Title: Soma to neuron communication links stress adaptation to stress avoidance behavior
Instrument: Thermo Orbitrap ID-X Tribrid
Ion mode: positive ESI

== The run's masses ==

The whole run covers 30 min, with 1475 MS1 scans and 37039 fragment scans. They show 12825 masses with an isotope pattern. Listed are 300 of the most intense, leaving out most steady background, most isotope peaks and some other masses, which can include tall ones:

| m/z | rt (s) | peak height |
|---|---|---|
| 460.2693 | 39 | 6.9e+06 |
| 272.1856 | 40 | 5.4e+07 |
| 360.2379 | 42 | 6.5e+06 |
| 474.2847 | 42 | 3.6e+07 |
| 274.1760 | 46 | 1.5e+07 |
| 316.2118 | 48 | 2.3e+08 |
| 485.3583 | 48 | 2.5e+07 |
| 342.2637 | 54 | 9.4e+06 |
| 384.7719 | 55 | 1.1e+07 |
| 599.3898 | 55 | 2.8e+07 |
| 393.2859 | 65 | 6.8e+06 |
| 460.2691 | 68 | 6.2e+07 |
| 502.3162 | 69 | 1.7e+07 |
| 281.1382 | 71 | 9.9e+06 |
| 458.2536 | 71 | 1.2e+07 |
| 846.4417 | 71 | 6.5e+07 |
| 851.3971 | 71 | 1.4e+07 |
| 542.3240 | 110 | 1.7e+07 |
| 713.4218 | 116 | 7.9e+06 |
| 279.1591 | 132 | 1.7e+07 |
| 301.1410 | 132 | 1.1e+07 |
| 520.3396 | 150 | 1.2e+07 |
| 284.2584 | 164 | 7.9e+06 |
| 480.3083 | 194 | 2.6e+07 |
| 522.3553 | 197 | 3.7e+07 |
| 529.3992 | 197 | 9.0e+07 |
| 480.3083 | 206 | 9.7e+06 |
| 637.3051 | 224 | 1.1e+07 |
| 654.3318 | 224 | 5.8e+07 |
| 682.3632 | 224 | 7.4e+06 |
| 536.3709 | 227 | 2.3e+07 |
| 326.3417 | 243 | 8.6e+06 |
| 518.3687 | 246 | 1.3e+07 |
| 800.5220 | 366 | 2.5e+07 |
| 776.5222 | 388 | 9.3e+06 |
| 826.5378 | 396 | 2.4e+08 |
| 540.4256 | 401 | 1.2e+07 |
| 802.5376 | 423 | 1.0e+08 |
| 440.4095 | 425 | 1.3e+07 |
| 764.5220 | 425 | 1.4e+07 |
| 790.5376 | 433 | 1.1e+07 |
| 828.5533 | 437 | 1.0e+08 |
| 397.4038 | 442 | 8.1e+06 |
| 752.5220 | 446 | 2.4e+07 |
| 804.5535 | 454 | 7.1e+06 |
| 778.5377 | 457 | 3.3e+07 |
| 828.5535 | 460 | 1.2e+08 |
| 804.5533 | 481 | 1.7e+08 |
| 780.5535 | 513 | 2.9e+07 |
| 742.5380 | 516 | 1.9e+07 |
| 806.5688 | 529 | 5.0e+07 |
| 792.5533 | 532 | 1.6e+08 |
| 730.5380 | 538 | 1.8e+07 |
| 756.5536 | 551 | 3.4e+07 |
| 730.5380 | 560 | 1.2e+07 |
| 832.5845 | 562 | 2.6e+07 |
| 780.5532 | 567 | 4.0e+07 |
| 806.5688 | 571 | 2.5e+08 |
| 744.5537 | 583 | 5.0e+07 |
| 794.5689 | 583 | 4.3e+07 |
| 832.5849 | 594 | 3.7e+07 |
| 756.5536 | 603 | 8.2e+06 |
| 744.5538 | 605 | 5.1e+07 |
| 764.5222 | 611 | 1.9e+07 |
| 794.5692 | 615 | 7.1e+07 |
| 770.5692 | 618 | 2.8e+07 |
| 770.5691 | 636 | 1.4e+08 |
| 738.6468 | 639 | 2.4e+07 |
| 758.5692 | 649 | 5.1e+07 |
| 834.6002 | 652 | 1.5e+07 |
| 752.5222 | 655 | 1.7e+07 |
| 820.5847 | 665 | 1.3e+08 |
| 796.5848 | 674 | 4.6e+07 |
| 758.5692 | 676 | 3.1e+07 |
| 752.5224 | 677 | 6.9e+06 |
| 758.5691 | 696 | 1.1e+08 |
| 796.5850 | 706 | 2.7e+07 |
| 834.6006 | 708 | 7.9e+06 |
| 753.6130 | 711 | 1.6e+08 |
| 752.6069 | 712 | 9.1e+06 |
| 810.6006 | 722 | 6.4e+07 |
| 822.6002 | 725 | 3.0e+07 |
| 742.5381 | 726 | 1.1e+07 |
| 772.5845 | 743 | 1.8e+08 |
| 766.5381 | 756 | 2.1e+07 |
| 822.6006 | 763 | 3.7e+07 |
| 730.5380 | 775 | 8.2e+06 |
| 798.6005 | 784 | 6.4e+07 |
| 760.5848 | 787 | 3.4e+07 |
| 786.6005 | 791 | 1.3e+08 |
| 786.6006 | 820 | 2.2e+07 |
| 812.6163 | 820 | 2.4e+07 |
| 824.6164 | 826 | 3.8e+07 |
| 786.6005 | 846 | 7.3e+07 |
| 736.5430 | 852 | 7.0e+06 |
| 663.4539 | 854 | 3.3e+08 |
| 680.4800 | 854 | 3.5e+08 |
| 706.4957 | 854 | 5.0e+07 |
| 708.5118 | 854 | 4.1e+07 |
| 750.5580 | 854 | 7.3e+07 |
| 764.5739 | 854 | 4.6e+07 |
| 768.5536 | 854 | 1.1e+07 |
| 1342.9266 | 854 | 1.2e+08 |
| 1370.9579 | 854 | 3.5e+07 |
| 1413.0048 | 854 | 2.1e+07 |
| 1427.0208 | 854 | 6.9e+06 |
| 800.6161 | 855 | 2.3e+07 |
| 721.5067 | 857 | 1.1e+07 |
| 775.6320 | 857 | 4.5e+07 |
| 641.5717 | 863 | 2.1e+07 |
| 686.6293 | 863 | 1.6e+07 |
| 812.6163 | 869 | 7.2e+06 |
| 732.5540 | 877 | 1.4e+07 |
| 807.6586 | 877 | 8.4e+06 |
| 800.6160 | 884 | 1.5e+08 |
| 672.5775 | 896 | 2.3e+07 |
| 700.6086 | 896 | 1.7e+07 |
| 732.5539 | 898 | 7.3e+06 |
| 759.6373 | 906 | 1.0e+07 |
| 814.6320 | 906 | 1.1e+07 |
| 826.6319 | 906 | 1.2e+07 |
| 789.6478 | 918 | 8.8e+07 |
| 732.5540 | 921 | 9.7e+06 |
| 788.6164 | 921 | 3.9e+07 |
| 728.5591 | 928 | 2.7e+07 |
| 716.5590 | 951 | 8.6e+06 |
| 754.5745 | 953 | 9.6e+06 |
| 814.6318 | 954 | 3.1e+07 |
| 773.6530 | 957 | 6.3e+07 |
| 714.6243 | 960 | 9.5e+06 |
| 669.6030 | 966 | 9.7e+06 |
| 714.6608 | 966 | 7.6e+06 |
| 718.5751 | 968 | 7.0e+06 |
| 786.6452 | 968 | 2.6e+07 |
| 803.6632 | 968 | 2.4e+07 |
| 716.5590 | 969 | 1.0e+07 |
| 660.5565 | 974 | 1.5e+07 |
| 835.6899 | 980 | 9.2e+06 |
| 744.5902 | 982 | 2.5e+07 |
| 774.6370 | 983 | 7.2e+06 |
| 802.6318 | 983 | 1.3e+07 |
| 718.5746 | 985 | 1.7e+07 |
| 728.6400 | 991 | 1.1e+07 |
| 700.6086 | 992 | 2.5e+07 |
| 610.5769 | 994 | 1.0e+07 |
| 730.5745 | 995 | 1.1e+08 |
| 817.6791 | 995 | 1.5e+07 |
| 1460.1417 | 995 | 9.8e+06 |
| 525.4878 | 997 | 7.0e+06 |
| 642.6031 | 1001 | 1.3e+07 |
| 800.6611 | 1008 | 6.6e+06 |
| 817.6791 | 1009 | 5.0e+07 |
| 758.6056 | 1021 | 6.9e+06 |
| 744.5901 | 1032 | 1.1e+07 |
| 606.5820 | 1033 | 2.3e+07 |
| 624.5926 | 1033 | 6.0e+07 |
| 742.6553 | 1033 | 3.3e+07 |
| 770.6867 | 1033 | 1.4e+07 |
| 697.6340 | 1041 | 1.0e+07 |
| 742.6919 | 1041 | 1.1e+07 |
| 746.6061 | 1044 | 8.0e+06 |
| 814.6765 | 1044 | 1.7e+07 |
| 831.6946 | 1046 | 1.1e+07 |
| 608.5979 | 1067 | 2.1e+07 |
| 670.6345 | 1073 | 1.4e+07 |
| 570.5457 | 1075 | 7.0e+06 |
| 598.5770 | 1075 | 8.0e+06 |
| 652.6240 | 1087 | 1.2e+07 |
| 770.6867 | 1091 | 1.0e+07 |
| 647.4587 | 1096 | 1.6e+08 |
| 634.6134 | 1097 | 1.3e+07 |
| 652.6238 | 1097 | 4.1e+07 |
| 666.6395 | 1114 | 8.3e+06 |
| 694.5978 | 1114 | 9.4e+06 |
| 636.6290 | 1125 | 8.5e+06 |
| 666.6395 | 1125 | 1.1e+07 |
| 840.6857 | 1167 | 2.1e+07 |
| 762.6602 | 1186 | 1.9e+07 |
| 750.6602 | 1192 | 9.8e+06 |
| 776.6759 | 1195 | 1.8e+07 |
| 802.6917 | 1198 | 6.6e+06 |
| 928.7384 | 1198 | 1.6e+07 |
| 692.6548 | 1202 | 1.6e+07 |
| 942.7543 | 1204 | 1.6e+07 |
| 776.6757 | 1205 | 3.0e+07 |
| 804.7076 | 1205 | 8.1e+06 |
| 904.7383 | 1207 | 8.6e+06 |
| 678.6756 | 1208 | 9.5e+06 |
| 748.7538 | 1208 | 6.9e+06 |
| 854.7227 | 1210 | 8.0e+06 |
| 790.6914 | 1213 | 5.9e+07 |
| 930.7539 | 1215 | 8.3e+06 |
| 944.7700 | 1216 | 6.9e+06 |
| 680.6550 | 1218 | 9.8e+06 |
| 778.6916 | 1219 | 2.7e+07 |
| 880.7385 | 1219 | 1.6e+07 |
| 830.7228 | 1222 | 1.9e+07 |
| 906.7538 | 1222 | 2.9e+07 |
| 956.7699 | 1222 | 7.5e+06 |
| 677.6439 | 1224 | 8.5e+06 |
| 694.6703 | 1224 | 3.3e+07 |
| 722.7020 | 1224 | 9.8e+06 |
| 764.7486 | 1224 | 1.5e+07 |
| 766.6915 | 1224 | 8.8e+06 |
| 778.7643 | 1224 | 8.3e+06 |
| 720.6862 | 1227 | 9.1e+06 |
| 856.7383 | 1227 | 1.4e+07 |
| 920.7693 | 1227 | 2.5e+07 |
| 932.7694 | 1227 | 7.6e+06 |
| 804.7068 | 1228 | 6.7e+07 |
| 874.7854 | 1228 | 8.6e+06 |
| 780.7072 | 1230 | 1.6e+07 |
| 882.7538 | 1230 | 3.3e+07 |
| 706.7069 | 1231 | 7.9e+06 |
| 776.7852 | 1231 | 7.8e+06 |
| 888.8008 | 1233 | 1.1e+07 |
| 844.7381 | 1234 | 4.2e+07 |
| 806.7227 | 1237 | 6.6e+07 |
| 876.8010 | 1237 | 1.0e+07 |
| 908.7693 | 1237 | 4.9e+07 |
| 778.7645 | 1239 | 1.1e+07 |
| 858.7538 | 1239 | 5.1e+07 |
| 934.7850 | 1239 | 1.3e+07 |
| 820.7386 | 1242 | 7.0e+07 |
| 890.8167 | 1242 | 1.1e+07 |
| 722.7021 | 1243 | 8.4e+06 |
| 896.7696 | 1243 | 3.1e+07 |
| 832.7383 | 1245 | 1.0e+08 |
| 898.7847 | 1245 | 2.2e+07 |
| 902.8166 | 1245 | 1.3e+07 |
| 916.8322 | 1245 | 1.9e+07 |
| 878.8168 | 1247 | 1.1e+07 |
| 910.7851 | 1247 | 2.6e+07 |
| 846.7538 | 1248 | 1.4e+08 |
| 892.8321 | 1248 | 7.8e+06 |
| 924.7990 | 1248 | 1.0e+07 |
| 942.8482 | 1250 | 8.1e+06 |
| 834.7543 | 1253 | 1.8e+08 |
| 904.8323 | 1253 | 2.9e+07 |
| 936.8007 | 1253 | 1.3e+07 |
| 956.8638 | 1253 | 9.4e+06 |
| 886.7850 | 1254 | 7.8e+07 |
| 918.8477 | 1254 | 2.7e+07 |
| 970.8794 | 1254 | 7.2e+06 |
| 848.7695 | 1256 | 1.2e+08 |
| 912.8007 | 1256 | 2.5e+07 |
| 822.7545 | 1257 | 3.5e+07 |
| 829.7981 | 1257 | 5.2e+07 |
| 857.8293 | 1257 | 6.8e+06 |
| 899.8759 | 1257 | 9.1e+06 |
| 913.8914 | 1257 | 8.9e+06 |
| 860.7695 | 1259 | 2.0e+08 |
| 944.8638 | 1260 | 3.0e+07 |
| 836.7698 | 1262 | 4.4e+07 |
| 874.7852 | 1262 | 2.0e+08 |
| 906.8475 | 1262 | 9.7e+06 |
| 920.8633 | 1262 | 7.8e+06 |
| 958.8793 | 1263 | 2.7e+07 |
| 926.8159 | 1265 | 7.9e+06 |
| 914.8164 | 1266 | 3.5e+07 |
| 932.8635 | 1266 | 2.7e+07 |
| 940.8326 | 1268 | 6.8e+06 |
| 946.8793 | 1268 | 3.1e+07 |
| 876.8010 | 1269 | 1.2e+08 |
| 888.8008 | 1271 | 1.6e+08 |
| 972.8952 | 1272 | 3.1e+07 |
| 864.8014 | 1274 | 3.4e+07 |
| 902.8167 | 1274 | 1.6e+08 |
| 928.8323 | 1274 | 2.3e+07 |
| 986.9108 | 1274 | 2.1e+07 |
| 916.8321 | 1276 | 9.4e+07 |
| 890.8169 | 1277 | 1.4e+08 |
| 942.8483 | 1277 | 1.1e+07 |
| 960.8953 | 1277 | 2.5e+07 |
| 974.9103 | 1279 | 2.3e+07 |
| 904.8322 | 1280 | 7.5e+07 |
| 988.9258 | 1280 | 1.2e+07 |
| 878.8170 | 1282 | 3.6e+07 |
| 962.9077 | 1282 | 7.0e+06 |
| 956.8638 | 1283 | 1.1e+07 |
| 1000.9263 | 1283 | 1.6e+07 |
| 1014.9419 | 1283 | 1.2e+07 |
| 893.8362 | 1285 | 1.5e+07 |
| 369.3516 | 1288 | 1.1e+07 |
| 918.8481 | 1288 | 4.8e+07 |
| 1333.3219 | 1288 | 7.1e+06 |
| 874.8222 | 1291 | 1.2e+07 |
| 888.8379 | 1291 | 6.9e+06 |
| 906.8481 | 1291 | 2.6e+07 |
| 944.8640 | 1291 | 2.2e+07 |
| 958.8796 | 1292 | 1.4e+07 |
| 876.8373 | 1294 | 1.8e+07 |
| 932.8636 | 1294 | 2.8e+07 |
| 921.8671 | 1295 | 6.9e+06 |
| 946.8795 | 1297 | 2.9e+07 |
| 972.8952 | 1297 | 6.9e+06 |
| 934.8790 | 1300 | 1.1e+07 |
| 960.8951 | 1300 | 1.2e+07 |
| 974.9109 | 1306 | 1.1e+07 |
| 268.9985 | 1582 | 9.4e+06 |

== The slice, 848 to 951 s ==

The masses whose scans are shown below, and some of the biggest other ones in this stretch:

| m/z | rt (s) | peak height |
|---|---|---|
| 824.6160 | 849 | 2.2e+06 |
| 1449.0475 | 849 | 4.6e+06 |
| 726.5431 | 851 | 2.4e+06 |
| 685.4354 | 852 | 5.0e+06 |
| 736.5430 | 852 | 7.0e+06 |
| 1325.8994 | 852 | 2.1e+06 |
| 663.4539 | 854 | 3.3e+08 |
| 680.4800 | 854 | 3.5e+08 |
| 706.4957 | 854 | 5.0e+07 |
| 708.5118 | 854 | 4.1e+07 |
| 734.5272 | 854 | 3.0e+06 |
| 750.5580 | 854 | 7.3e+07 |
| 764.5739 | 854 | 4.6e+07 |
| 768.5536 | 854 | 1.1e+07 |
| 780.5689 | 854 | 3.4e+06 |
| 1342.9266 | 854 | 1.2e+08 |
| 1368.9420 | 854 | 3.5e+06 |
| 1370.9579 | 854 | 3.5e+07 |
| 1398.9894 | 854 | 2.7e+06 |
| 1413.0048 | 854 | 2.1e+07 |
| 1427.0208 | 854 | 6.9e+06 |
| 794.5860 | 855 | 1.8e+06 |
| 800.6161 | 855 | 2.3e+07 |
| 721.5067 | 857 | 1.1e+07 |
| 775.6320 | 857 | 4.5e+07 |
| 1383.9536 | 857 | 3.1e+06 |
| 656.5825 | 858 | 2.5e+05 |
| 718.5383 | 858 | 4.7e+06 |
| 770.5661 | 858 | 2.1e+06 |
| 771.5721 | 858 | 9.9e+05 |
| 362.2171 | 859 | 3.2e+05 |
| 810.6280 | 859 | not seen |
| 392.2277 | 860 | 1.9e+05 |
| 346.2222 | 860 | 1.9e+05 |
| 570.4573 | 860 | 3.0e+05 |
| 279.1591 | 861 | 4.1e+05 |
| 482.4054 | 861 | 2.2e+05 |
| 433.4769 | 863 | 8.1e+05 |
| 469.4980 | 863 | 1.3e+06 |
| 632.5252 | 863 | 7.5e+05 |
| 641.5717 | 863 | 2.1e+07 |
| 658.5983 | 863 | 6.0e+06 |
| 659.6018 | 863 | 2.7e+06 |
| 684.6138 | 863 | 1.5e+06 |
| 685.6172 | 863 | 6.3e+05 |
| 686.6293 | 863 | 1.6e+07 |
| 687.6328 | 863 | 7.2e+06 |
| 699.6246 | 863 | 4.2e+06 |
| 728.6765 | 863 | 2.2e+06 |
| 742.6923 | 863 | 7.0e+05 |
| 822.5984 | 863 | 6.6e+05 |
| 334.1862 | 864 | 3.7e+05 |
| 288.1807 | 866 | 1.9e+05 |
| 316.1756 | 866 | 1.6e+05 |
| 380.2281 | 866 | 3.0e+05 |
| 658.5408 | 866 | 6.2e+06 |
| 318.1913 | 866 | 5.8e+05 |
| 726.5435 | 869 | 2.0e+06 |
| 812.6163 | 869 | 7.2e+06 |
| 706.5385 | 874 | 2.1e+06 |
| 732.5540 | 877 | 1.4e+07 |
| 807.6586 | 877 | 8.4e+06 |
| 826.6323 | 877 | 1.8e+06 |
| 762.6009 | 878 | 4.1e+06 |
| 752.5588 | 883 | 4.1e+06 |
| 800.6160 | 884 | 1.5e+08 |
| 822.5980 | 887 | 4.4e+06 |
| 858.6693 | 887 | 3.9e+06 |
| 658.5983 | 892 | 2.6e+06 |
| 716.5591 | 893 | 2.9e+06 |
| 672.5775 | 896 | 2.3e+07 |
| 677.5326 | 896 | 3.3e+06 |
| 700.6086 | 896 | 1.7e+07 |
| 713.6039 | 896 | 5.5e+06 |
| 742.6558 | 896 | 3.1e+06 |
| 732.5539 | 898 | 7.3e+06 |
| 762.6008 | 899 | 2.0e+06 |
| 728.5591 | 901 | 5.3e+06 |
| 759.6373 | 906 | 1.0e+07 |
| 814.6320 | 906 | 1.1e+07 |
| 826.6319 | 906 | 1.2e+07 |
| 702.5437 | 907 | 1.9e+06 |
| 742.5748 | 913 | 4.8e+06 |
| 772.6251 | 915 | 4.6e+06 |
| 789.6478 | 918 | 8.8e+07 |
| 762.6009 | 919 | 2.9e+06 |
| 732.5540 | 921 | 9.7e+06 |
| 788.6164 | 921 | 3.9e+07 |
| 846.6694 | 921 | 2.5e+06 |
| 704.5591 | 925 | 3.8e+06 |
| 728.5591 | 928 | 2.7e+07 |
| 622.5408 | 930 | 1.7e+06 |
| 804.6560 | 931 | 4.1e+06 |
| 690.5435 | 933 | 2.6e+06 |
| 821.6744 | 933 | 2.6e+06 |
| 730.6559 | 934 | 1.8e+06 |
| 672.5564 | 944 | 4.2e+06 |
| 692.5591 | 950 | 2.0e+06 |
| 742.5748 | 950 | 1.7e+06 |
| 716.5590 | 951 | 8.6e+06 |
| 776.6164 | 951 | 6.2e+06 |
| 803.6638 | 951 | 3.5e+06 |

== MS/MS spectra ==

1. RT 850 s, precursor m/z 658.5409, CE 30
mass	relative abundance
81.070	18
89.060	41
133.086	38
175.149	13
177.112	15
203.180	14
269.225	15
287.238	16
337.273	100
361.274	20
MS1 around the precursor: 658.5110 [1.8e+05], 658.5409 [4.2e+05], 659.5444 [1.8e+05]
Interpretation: C41H72NO5+; most likely C41H68O5 as [M+NH4]+. No structure assigned. Confidence 0.95. Class: Glycerolipids.
Fragment ions:
337.273: C21H37O3+
269.225: C20H29+
203.180: C15H23+
81.070: C6H9+

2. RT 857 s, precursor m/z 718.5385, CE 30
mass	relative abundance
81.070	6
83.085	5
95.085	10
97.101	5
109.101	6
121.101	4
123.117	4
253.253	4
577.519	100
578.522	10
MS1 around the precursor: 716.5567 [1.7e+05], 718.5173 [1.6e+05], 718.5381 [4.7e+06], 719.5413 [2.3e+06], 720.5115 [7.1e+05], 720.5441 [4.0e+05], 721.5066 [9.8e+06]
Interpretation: [M+H]+ of PE 34:1, C39H76NO8P (rule-based lipid annotation).
Fragment ions:
577.519: C37H69O4+
109.101: C8H13+
97.101: C7H13+
95.085: C7H11+
83.085: C6H11+
81.070: C6H9+

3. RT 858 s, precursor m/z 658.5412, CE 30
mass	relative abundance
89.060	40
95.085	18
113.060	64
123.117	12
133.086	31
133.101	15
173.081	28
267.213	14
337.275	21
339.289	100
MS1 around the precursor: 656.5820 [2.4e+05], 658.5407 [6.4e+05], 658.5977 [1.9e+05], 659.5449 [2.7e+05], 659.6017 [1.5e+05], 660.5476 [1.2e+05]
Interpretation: C41H72NO5+; most likely C41H68O5 as [M+NH4]+. No structure assigned. Confidence 0.94. Class: Glycerolipids.
Fragment ions:
339.289: C21H39O3+
173.081: C8H13O4+
133.101: C10H13+
123.117: C9H15+
113.060: C6H9O2+
95.085: C7H11+

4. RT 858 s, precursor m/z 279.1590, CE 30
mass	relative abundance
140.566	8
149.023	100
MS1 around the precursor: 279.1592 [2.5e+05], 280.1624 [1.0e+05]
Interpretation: C16H23O4+; most likely C16H22O4 as [M+H]+. No structure assigned. Confidence 0.82. Class: Benzene and substituted derivatives. This scan alone may not settle the call.
Fragment ions:
149.023: C8H5O3+
Ranked candidates for C16H22O4 [M+H]+:
0.29 Dibutyl phthalate, CCCCOC(=O)c1ccccc1C(=O)OCCCC
0.15 Diisobutyl phthalate, CC(C)COC(=O)c1ccccc1C(=O)OCC(C)C
0.04 Octyl hydrogen phthalate, CCCCCCCCOC(=O)c1ccccc1C(=O)O
0.52 something else

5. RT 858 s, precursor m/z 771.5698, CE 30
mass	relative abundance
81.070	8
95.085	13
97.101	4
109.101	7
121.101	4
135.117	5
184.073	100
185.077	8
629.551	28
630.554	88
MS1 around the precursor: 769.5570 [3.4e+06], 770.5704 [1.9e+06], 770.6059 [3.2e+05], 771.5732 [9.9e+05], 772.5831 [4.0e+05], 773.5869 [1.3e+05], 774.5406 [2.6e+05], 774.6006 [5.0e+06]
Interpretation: Composition C43H81NO8P+; not identified further. Confidence 0.90. Class: Glycerophospholipids. What was isolated is the M+1 isotope of that ion.

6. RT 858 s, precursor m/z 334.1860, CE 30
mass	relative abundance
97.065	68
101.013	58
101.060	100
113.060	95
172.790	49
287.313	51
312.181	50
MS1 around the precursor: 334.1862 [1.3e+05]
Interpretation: Ion formula probably C15H28NO7+. This scan alone may not settle the call. Confidence 0.88.
Fragment ions:
113.060: C6H9O2+
101.060: C5H9O2+
97.065: C6H9O+

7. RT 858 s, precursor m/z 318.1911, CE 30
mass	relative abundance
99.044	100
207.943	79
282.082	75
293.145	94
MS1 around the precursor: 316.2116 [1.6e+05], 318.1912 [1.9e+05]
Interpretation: Composition C15H28NO6+; not identified further. This scan alone may not settle the call. Much of the strong signal is not assigned to this ion.

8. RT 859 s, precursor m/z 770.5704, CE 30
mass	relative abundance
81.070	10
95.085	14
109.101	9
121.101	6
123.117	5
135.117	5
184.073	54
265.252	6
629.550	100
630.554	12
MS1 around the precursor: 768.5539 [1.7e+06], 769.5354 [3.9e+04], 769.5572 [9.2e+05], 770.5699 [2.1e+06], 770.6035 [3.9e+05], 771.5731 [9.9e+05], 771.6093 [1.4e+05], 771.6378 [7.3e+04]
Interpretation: Composition C43H81NO8P+; not identified further. Confidence 1.00. Class: Glycerophospholipids.
Fragment ions:
629.550: C41H73O4+
265.252: C18H33O+
184.073: C5H15NO4P+
135.117: C10H15+
123.117: C9H15+
121.101: C9H13+
109.101: C8H13+
95.085: C7H11+
81.070: C6H9+

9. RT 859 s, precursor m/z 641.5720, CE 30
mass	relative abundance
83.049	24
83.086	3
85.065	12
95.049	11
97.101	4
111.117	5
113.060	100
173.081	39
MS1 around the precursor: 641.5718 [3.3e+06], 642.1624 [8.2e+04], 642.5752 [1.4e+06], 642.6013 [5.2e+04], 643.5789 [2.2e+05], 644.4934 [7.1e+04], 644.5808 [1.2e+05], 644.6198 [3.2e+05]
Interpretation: Ion formula probably C39H77O6+. Confidence 0.61.
Fragment ions:
173.081: C8H13O4+
113.060: C6H9O2+
111.117: C8H15+
97.101: C7H13+
95.049: C6H7O+
85.065: C5H9O+
83.049: C5H7O+

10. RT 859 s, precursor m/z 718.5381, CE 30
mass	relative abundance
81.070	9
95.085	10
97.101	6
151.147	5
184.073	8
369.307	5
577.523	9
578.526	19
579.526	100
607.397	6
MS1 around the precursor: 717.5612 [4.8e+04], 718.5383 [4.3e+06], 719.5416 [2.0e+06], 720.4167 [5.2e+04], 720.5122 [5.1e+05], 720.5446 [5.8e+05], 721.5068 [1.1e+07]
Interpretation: Composition C39H77NO8P+; not identified further. Confidence 0.98. Class: Glycerophospholipids.
Fragment ions:
578.526: C33H73NO4P+
184.073: C5H15NO4P+
151.147: C11H19+
97.101: C7H13+
95.085: C7H11+
81.070: C6H9+

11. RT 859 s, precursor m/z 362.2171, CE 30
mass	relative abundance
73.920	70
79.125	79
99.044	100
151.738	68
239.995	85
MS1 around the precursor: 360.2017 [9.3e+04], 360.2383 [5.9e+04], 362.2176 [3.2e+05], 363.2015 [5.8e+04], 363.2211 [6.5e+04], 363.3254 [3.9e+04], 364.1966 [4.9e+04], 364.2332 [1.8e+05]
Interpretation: Ion formula probably C17H32NO7+. This scan alone may not settle the call. Much of the strong signal is not assigned to this ion.

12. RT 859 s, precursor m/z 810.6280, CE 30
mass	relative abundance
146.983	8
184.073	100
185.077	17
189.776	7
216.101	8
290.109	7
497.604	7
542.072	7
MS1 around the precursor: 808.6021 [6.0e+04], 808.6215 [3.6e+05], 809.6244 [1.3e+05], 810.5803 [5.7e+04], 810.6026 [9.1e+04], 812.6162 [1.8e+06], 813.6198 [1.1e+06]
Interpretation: Ion formula probably C47H87NO7P+.

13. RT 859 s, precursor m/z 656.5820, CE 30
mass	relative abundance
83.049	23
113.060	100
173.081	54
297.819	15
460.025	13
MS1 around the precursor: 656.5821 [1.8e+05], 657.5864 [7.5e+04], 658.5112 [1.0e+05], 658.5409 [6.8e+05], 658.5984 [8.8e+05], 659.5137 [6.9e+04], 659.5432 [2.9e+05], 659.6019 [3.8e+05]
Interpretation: C39H78NO6+; most likely C39H74O6 as [M+NH4]+. No structure assigned. Confidence 0.77.
Fragment ions:
173.081: C8H13O4+
113.060: C6H9O2+
83.049: C5H7O+

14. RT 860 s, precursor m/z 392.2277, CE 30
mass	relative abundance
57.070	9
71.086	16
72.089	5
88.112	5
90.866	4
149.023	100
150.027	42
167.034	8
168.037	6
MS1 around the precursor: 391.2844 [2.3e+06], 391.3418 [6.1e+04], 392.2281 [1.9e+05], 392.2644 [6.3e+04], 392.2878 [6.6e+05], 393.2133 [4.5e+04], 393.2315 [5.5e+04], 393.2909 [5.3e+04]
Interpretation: Ion formula probably C18H34NO8+. The call may need more than this one scan. Confidence 0.73. The spectrum may be mixed.
Fragment ions:
167.034: C8H7O4+
149.023: C8H5O3+
71.086: C5H11+
57.070: C4H9+

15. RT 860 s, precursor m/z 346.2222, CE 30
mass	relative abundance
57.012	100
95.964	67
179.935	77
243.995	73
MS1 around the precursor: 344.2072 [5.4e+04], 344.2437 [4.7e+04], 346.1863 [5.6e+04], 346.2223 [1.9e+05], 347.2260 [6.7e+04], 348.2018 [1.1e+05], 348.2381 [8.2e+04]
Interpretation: Ion formula probably C17H32NO6+. This scan alone may not settle the call. Much of the strong signal is not assigned to this ion.

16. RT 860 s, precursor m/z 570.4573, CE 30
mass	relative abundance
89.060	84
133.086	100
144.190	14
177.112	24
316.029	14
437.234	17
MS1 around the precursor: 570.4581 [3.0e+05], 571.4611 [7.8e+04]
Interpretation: C29H64NO9+; most likely C29H60O9 as [M+NH4]+. No structure assigned. Confidence 0.92. Class: Organooxygen compounds.
Fragment ions:
177.112: C8H17O4+
133.086: C6H13O3+
89.060: C4H9O2+
Ranked candidates for C29H60O9 [M+NH4]+:
0.26 CCCCCCCCCCCC(C)OCCOCCOCCOCCOCCOCCOCCOCCO
0.14 CCCCCCCCCCCCCOCCOCCOCCOCCOCCOCCOCCOCCO
0.04 CCCCCCCCCCC(CC)OCCOCCOCCOCCOCCOCCOCCOCCO (in silico)
0.03 CCCCCCC(CCCCCC)OCCOCCOCCOCCOCCOCCOCCOCCO (in silico)
0.53 something else

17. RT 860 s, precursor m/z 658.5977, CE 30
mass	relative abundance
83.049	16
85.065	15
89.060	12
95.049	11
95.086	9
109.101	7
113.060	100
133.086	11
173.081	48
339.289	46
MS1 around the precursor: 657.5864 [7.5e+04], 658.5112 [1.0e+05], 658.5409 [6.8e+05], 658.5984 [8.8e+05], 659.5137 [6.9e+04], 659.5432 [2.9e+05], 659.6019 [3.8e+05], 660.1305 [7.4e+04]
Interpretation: By mass alone: 173.081 C8H13O4+, 113.060 C6H9O2+, 109.101 C8H13+, 95.086 C7H11+, 95.049 C6H7O+, 89.060 C4H9O2+, 85.065 C5H9O+, 83.049 C5H7O+.

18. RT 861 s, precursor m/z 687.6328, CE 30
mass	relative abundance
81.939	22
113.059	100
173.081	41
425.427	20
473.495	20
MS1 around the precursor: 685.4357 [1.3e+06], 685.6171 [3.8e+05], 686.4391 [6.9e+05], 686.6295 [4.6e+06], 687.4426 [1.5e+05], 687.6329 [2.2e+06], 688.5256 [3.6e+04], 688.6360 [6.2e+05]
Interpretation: By mass alone: 173.081 C8H13O4+, 113.059 C6H9O2+.

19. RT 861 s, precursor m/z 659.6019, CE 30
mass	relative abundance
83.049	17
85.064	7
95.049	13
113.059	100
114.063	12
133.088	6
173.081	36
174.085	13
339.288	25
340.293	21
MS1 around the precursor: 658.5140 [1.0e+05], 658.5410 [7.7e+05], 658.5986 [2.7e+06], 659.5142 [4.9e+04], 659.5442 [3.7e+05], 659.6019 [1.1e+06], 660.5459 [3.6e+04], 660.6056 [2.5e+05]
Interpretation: By mass alone: 173.081 C8H13O4+, 113.059 C6H9O2+, 95.049 C6H7O+, 85.064 C5H9O+, 83.049 C5H7O+.

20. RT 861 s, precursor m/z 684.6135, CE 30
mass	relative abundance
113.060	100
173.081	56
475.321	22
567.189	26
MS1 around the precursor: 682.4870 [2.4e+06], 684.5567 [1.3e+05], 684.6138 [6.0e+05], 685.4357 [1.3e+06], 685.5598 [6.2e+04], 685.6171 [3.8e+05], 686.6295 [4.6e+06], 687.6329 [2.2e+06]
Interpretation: Ion formula probably C41H82NO6+.
Fragment ions:
173.081: C8H13O4+
113.060: C6H9O2+

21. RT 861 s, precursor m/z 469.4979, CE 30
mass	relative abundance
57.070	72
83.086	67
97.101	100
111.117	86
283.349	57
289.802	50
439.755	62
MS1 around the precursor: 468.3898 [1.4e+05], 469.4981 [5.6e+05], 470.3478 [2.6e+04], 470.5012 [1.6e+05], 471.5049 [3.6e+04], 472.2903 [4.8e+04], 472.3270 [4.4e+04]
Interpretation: Ion formula probably C31H65O2+. Confidence 0.55.
Fragment ions:
111.117: C8H15+
97.101: C7H13+
83.086: C6H11+
57.070: C4H9+
Ranked candidates for C31H64O2 [M+H]+:
0.16 hentriacontane-1,16-diol, CCCCCCCCCCCCCCCC(O)CCCCCCCCCCCCCCCO
0.07 hentriacontane-2,6-diol, CCCCCCCCCCCCCCCCCCCCCCCCCC(O)CCCC(C)O
0.06 6,8-Hentriacontanediol, CCCCCCCCCCCCCCCCCCCCCCCC(O)CC(O)CCCCC
0.04 hentriacontane-1,1-diol, CCCCCCCCCCCCCCCCCCCCCCCCCCCCCCC(O)O
0.04 hentriacontane-1,2-diol, CCCCCCCCCCCCCCCCCCCCCCCCCCCCCC(O)CO
0.63 something else

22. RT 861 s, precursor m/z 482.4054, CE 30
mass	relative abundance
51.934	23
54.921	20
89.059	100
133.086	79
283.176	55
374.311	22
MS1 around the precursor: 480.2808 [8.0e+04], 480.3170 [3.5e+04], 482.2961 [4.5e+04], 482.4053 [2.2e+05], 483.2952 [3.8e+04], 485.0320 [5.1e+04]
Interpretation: C25H56NO7+; most likely C25H52O7 as [M+NH4]+. No structure assigned. Confidence 0.87. Class: Organooxygen compounds. This scan alone may not settle the call.
Ranked candidates for C25H52O7 [M+NH4]+:
0.25 CCCCCCCCCCCCCOCCOCCOCCOCCOCCOCCO
0.05 CCCCCCCCCCCC(C)OCCOCCOCCOCCOCCOCCO (in silico)
0.70 something else

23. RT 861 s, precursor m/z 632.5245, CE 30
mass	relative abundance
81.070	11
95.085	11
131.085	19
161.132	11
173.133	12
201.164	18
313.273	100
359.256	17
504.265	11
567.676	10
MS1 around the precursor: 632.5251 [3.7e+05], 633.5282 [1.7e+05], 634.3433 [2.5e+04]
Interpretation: C39H70NO5+; most likely C39H66O5 as [M+NH4]+. No structure assigned. Confidence 0.94. Class: Glycerolipids.
Fragment ions:
313.273: C19H37O3+
201.164: C15H21+
173.133: C13H17+
161.132: C12H17+
131.085: C10H11+
95.085: C7H11+
81.070: C6H9+

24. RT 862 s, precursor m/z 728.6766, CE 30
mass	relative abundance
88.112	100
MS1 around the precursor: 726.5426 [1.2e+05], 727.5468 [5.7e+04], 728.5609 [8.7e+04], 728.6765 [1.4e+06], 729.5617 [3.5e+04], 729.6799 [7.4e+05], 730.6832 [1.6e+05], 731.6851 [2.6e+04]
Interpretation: Ranked ion formulas (unconfirmed): C44H90NO6+ 0.64. By mass alone: 88.112 C5H14N+.

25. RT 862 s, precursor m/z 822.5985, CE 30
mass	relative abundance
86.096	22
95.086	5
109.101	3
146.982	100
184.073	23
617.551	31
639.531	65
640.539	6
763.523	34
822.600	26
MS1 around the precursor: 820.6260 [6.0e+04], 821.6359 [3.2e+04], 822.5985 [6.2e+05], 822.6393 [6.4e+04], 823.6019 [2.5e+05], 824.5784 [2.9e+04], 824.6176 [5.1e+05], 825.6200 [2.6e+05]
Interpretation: Ion formula probably C45H86NNaO8P+.
Fragment ions:
822.600: C45H86NNaO8P+ precursor
763.523: C42H77NaO8P+
640.539: C36H76NNaO4P+
617.551: C40H73O4+
146.982: C2H5NaO4P+
95.086: C7H11+
86.096: C5H12N+

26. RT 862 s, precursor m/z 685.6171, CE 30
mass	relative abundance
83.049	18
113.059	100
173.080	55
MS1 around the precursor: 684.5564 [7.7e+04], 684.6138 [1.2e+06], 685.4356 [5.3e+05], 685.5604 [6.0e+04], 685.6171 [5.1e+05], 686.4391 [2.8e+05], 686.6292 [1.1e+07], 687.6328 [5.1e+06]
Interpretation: Ion formula probably C41H82NO6+. What was isolated is the M+1 isotope of that ion. Confidence 0.79. The spectrum may be mixed.

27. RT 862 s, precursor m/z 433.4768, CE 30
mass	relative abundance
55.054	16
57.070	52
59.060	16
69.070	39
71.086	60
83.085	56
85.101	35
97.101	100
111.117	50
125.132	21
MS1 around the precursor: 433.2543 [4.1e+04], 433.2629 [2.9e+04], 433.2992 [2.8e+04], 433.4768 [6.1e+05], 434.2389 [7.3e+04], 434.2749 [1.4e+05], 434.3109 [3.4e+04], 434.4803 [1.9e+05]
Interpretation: Precursor ion composition C31H61+; no structure assigned.
Fragment ions:
125.132: C9H17+
111.117: C8H15+
97.101: C7H13+
85.101: C6H13+
83.085: C6H11+
71.086: C5H11+
69.070: C5H9+
57.070: C4H9+
55.054: C4H7+

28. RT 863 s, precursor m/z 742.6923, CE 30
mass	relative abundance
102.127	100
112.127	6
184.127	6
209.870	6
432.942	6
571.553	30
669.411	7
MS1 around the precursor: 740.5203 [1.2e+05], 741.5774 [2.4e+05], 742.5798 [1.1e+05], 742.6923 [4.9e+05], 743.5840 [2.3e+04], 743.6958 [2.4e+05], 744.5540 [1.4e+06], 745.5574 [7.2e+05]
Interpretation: Ranked ion formulas (unconfirmed): C45H92NO6+ 0.73. By mass alone: 102.127 C6H16N+.

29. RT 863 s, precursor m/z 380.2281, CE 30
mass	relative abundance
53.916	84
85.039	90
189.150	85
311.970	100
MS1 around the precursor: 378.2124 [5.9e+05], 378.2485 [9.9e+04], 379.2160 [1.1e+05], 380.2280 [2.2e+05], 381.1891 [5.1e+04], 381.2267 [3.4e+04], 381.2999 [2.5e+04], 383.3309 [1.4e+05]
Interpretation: Ion formula probably C17H34NO8+. Another ion of the same compound would help confirm this. Much of the strong signal is not assigned to this ion.

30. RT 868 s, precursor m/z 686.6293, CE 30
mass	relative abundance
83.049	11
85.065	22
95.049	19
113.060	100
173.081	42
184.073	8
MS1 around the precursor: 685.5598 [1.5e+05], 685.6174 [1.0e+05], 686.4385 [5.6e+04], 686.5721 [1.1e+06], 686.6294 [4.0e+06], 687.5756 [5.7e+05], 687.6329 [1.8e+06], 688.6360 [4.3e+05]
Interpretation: By mass alone: 113.060 C6H9O2+, 95.049 C6H7O+, 85.065 C5H9O+, 83.049 C5H7O+.

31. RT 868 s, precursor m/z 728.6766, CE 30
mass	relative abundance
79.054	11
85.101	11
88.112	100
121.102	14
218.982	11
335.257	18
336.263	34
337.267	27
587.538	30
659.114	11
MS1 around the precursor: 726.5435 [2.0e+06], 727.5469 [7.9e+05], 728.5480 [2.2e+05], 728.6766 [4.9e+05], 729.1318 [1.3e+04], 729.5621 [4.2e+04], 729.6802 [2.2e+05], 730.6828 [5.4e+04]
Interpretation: By mass alone: 88.112 C5H14N+, 85.101 C6H13+, 79.054 C6H7+.

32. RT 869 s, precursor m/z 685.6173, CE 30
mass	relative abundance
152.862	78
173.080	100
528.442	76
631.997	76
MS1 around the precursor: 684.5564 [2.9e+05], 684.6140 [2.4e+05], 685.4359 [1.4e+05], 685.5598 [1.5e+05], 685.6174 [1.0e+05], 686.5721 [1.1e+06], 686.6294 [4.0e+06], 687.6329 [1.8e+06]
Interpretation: Ion formula probably C41H82NO6+. What was isolated is the M+1 isotope of that ion. The spectrum may be mixed.

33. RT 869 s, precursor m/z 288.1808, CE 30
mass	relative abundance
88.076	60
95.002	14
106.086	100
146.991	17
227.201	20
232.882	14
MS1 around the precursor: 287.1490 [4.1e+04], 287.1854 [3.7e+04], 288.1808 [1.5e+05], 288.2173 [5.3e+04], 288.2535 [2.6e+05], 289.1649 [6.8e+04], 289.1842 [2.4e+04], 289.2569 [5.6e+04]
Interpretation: Ion formula probably C14H26NO5+. This scan alone may not settle the call. Confidence 0.75. The spectrum may be mixed.
Fragment ions:
106.086: C4H12NO2+
88.076: C4H10NO+

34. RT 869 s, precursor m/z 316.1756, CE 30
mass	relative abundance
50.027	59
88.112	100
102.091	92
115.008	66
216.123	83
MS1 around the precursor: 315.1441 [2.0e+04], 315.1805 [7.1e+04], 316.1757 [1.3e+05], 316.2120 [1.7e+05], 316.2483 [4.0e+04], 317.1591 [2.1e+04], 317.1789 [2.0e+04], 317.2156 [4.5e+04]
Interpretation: Ion formula probably C15H26NO6+. This scan alone may not settle the call. Confidence 0.88. The spectrum may be mixed.
Fragment ions:
216.123: C10H18NO4+
102.091: C5H12NO+
88.112: C5H14N+

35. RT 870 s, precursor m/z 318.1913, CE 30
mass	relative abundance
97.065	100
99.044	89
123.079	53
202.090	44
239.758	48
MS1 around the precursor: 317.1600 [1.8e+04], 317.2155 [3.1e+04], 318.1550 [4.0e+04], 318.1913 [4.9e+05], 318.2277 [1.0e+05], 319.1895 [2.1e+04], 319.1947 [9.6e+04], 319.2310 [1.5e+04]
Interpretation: Ion formula probably C15H28NO6+. This scan alone may not settle the call. Confidence 0.87.
Fragment ions:
123.079: C8H11O+
99.044: C5H7O2+
97.065: C6H9O+

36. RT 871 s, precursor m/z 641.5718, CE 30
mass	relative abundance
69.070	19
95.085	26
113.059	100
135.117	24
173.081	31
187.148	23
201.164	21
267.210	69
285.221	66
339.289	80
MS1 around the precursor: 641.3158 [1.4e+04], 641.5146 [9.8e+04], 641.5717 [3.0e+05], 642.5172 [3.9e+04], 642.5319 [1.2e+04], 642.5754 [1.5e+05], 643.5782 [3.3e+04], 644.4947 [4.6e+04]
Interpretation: Ion formula probably C39H77O6+. Another ion of the same compound would help confirm this. Confidence 0.63.
Fragment ions:
339.289: C21H39O3+
285.221: C20H29O+
267.210: C20H27+
201.164: C15H21+
187.148: C14H19+
173.081: C8H13O4+
135.117: C10H15+
113.059: C6H9O2+
95.085: C7H11+
69.070: C5H9+

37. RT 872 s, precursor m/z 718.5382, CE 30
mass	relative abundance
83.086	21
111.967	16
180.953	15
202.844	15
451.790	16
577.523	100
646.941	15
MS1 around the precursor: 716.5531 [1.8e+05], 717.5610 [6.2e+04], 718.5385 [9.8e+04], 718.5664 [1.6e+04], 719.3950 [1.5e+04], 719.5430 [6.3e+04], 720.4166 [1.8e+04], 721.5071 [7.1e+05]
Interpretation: Ion formula probably C39H77NO8P+.

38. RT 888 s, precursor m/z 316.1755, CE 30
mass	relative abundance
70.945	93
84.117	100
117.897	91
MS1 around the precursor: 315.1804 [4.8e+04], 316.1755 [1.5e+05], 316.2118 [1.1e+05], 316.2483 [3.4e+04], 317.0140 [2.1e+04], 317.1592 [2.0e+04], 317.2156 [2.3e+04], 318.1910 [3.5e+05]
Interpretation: Ion formula probably C15H26NO6+. Another ion of the same compound would help confirm this. Much of the strong signal is not assigned to this ion. The spectrum may be mixed.

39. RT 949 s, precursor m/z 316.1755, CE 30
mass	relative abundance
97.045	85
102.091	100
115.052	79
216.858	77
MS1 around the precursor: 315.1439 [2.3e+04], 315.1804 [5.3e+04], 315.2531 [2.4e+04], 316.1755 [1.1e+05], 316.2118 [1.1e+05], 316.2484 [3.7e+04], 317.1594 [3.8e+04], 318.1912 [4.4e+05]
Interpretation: Ion formula probably C15H26NO6+. This scan alone may not settle the call. Much of the strong signal is not assigned to this ion. The spectrum may be mixed.

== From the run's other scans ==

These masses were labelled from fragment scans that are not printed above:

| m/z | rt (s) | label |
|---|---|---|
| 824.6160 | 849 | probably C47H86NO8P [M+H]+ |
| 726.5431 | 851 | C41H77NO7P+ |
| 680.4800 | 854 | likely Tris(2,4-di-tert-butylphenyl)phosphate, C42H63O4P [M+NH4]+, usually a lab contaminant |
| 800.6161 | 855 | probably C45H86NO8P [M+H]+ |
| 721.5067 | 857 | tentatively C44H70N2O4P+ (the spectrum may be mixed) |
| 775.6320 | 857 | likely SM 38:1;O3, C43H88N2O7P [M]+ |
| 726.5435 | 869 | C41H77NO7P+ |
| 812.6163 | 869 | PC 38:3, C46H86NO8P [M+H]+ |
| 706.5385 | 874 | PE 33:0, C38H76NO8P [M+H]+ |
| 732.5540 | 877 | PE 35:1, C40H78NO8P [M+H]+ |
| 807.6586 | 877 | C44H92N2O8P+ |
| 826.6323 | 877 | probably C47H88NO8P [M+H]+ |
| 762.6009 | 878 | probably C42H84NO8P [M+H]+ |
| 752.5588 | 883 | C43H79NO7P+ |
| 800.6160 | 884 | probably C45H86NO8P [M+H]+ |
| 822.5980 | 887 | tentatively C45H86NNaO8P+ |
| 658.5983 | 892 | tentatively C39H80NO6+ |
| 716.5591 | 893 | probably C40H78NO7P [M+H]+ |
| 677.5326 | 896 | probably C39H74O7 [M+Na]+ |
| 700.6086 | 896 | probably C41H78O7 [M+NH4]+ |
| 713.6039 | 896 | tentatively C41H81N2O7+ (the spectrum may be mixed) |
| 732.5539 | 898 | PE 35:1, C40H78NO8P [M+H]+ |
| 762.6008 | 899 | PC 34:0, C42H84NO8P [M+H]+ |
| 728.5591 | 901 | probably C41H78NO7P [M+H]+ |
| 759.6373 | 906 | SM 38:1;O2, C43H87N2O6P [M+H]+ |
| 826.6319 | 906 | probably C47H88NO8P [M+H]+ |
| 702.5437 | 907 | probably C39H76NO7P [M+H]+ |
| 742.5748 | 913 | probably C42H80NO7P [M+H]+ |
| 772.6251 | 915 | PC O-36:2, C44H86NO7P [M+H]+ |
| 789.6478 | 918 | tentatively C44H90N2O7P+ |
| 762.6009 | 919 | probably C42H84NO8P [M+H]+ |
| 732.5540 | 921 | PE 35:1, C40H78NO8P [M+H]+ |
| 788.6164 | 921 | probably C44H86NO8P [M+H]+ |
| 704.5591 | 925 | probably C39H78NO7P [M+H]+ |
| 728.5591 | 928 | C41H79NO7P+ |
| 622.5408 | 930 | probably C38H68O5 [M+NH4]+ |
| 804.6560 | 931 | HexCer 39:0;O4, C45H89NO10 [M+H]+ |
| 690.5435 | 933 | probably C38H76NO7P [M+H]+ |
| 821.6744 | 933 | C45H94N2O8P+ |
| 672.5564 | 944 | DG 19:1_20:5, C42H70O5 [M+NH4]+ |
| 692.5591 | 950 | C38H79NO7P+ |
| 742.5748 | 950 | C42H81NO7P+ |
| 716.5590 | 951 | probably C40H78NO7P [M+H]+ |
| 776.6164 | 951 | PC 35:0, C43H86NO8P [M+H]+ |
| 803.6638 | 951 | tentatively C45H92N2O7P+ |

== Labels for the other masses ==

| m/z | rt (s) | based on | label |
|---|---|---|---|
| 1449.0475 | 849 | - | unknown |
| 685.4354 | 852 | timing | probably [M+Na]+ of the molecule that gives 680.4800 (likely Tris(2,4-di-tert-butylphenyl)phosphate), usually a lab contaminant |
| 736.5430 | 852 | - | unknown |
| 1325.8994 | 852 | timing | probably [2M+H]+ of the molecule that gives 680.4800 (likely Tris(2,4-di-tert-butylphenyl)phosphate), usually a lab contaminant |
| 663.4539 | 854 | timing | probably [M+H]+ of the molecule that gives 680.4800 (likely Tris(2,4-di-tert-butylphenyl)phosphate), usually a lab contaminant |
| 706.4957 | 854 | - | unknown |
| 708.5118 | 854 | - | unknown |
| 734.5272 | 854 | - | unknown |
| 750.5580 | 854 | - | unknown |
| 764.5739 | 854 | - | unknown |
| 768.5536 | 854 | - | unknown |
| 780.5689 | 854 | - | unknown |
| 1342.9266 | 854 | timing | probably [2M+NH4]+ of the molecule that gives 680.4800 (likely Tris(2,4-di-tert-butylphenyl)phosphate), usually a lab contaminant |
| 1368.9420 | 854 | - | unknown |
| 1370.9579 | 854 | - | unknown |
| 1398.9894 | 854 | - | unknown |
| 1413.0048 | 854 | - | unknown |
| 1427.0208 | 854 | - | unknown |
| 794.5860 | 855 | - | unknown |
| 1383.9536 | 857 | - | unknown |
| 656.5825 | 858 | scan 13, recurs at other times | probably C39H74O6 [M+NH4]+ (perhaps background, or a peak's tail) |
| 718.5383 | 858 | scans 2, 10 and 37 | PE 34:1, C39H76NO8P [M+H]+ |
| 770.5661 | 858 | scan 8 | C43H81NO8P+ |
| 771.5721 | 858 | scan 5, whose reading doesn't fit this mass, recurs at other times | unknown (perhaps background, or a peak's tail) |
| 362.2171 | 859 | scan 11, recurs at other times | tentatively C17H32NO7+ (the spectrum may be mixed) (perhaps background, or a peak's tail) |
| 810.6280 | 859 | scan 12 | perhaps an isotope peak of C47H87NO7P+ (not in the survey scan, so doubtful) |
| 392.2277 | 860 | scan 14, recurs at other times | tentatively C18H34NO8+ (the spectrum may be mixed) (perhaps background, or a peak's tail) |
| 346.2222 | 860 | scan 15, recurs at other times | tentatively C17H32NO6+ (the spectrum may be mixed) (perhaps background, or a peak's tail) |
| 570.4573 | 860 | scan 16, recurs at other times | probably C29H60O9 [M+NH4]+ (perhaps background, or a peak's tail) |
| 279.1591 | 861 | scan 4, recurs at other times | probably C16H22O4 [M+H]+ (perhaps background, or a peak's tail) |
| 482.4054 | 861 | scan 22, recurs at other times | probably C25H52O7 [M+NH4]+ (perhaps background, or a peak's tail) |
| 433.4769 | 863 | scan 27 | C31H61+ |
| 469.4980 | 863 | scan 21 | tentatively C31H65O2+ |
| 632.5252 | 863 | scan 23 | probably C39H66O5 [M+NH4]+ |
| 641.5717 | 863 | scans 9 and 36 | tentatively C39H77O6+ |
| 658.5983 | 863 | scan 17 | unknown |
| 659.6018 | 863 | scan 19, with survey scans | probably an isotope peak of 658.5983 |
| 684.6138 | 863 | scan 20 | tentatively C41H82NO6+ |
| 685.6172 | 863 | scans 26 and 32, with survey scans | probably an isotope peak of 684.6138 |
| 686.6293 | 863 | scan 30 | unknown |
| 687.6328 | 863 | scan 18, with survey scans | probably an isotope peak of 686.6293 |
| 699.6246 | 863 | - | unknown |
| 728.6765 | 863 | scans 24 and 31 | unknown |
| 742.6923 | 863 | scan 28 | unknown |
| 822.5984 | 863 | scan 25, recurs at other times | tentatively C45H86NNaO8P+ (perhaps background, or a peak's tail) |
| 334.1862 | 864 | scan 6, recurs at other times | tentatively C15H28NO7+ (perhaps background, or a peak's tail) |
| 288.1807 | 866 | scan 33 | tentatively C14H26NO5+ (the spectrum may be mixed) |
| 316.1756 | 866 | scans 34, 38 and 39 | tentatively C15H26NO6+ (the spectrum may be mixed) |
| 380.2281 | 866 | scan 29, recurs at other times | tentatively C17H34NO8+ (the spectrum may be mixed) (perhaps background, or a peak's tail) |
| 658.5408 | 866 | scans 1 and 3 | probably C41H68O5 [M+NH4]+ |
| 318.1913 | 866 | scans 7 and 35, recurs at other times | probably C15H28NO6+ (the spectrum may be mixed) (perhaps background, or a peak's tail) |
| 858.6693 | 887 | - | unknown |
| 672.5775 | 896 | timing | probably [M+NH4]+ of the molecule that gives 677.5326 (C39H74O7) |
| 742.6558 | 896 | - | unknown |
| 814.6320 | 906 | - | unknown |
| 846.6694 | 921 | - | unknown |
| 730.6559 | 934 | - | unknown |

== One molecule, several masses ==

- At 854 s, 5 masses probably come from one molecule, likely Tris(2,4-di-tert-butylphenyl)phosphate (C42H63O4P), usually a lab contaminant: 680.4800 [M+NH4]+, 663.4539 [M+H]+, 685.4354 [M+Na]+, 1325.8994 [2M+H]+ and 1342.9266 [2M+NH4]+.
- At 896 s, 2 masses probably come from one molecule, C39H74O7: 677.5326 [M+Na]+ and 672.5775 [M+NH4]+.